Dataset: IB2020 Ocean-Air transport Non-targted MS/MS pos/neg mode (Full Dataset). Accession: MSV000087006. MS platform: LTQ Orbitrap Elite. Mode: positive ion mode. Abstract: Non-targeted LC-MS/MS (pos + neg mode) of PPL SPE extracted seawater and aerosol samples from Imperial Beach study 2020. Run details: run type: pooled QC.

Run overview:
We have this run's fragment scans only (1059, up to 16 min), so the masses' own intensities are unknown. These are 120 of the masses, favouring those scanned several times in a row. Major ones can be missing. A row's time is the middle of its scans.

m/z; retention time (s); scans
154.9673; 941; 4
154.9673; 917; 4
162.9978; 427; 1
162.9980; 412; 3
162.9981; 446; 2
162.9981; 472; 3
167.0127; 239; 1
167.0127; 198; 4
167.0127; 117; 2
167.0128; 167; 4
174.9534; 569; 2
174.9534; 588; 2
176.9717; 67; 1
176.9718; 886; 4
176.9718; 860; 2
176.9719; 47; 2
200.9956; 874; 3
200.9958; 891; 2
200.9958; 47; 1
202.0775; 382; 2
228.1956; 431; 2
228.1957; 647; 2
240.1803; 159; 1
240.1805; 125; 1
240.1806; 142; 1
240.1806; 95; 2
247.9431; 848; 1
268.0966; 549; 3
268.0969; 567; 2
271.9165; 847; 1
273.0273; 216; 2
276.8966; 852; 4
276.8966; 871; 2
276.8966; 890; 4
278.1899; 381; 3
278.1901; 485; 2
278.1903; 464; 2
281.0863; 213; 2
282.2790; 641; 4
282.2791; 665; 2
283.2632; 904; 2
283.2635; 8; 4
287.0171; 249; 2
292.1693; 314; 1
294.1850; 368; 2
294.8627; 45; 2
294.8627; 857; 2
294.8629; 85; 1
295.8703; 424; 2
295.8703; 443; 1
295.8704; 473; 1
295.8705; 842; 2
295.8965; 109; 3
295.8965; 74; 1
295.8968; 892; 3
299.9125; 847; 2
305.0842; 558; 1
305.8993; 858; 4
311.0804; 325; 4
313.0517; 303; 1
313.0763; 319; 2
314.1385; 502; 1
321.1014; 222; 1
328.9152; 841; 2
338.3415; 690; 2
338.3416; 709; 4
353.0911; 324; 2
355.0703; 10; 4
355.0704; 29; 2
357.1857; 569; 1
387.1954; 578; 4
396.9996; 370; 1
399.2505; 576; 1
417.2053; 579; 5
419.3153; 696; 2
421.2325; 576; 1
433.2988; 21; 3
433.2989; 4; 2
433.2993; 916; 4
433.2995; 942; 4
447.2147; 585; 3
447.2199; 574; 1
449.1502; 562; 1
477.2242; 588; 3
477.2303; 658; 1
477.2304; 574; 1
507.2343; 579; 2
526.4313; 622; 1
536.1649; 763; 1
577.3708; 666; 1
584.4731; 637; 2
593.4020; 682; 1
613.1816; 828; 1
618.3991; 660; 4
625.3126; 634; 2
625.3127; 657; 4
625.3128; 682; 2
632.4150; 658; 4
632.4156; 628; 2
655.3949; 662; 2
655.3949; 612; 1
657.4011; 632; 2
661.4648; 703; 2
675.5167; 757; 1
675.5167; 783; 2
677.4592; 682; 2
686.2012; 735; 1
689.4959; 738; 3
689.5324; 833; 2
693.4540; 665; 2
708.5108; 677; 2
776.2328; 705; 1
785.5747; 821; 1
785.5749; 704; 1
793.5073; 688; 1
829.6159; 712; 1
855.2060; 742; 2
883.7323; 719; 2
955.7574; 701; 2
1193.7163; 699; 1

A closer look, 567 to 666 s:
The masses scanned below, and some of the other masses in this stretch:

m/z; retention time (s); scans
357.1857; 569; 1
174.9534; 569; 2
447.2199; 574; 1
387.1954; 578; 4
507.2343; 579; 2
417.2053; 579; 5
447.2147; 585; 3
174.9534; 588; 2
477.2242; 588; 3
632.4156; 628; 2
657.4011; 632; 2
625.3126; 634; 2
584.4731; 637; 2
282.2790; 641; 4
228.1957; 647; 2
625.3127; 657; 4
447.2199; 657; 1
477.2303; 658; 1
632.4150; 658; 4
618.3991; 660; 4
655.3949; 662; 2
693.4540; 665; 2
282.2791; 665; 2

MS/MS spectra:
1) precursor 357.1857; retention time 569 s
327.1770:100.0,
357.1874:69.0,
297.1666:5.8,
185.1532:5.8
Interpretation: Best ion formula, uncertain: C16H30NaO7+. Estimated probability 0.62.
Assigned peaks:
- m/z 185.1532 C11H21O2+
- m/z 297.1666 C14H26NaO5+
- m/z 327.1770 C15H28NaO6+
- m/z 357.1874 precursor

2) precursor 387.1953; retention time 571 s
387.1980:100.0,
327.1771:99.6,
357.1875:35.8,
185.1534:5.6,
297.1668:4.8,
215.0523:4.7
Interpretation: Best ion formula, uncertain: C17H32NaO8+. Estimated probability 0.70.
Assigned peaks:
- m/z 185.1534 C11H21O2+
- m/z 215.0523 C7H12NaO6+
- m/z 327.1771 C15H28NaO6+
- m/z 357.1875 C16H30NaO7+
- m/z 387.1980 precursor

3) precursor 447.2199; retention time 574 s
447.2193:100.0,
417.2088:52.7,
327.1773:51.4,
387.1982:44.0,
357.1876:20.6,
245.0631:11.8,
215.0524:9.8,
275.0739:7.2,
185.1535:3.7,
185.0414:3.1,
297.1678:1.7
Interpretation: Losses from the precursor: CH2O to 417.2088, C2H4O2 to 387.1982. Tentative formulas, best first: C25H35O5S+ 0.14; C19H36NaO10+ 0.09. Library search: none.

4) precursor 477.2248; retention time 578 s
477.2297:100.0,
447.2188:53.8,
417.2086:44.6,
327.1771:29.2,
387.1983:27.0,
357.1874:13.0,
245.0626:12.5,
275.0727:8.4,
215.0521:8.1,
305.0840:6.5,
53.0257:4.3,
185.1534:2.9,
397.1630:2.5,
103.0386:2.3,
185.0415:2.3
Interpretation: Best ion formula, uncertain: C20H38NaO11+. Estimated probability 0.66.
Assigned peaks:
- m/z 103.0386 C4H7O3+
- m/z 185.0415 C6H10NaO5+
- m/z 185.1534 C11H21O2+
- m/z 215.0521 C7H12NaO6+
- m/z 245.0626 C8H14NaO7+
- m/z 275.0727 C9H16NaO8+
- m/z 305.0840 C10H18NaO9+
- m/z 417.2086 C18H34NaO9+
- m/z 447.2188 C19H36NaO10+
- m/z 477.2297 precursor

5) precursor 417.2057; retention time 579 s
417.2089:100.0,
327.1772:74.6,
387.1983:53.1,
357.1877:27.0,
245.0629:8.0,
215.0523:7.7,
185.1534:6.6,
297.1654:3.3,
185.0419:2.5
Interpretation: Tentative formulas, best first: C24H33O4S+ 0.19. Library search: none.

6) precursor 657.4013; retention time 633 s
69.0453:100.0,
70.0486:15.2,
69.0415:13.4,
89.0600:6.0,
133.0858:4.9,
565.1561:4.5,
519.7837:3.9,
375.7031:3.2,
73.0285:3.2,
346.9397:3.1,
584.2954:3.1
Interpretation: No formula scored well. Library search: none.

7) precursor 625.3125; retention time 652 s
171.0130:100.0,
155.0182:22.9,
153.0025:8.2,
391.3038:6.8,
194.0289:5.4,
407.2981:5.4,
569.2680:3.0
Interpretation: Tentatively Cc1cc(CCC(=O)OCCOCCOCCOC(=O)CCc2cc(C)c(O)c(C(C)(C)C)c2)cc(C(C)(C)C)c1O (C34H50O8, [M+K]+). Another ion of the same compound would help confirm this. Estimated probability 0.61.
Assigned peaks:
- m/z 391.3038 C21H43O6+
- m/z 407.2981 C21H43O7+

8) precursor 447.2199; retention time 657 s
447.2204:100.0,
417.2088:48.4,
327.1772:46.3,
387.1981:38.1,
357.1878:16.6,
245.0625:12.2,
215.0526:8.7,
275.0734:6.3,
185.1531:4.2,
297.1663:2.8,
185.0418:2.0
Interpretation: Losses from the precursor: CH2O to 417.2088, C2H4O2 to 387.1981. Tentative formulas, best first: C25H35O5S+ 0.29. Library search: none.

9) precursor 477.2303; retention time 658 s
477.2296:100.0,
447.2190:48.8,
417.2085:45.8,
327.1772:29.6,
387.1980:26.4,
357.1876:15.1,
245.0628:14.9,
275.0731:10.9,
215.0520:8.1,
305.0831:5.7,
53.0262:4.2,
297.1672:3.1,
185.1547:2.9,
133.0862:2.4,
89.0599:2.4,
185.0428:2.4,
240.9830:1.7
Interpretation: Best ion formula, uncertain: C20H38NaO11+. Estimated probability 0.66.
Assigned peaks:
- m/z 89.0599 C4H9O2+
- m/z 133.0862 C6H13O3+
- m/z 215.0520 C7H12NaO6+
- m/z 245.0628 C8H14NaO7+
- m/z 275.0731 C9H16NaO8+
- m/z 297.1672 C14H26NaO5+
- m/z 305.0831 C10H18NaO9+
- m/z 417.2085 C18H34NaO9+
- m/z 447.2190 C19H36NaO10+
- m/z 477.2296 precursor

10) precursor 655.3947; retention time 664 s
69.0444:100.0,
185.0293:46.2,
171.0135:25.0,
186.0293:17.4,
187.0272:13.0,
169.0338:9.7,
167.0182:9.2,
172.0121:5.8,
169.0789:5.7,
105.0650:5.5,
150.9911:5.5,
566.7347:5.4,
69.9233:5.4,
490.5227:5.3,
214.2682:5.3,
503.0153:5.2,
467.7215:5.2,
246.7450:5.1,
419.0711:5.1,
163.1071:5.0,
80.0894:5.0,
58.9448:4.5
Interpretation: No formula scored well. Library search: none.

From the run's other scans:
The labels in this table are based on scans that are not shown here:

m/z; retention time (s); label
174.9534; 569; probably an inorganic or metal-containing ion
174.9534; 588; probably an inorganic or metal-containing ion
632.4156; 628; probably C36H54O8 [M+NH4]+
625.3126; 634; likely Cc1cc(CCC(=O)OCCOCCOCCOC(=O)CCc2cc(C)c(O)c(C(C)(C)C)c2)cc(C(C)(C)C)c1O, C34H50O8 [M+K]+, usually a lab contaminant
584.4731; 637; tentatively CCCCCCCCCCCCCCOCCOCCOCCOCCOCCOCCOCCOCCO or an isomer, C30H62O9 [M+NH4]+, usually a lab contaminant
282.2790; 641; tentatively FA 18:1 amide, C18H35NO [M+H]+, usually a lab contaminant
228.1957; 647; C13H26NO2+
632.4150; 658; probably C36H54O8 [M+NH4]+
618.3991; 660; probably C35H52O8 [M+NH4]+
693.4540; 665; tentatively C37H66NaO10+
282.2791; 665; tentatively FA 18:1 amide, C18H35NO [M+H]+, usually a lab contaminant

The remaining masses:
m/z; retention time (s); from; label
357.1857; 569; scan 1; tentatively C16H30NaO7+
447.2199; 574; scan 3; unlabelled
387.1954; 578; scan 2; tentatively C17H32NaO8+
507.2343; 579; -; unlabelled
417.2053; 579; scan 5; unlabelled
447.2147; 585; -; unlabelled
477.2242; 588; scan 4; tentatively C20H38NaO11+
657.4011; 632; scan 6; unlabelled
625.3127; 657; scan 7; tentatively Cc1cc(CCC(=O)OCCOCCOCCOC(=O)CCc2cc(C)c(O)c(C(C)(C)C)c2)cc(C(C)(C)C)c1O, C34H50O8 [M+K]+, usually a lab contaminant
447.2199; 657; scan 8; unlabelled
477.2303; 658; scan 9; tentatively C20H38NaO11+
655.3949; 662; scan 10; unlabelled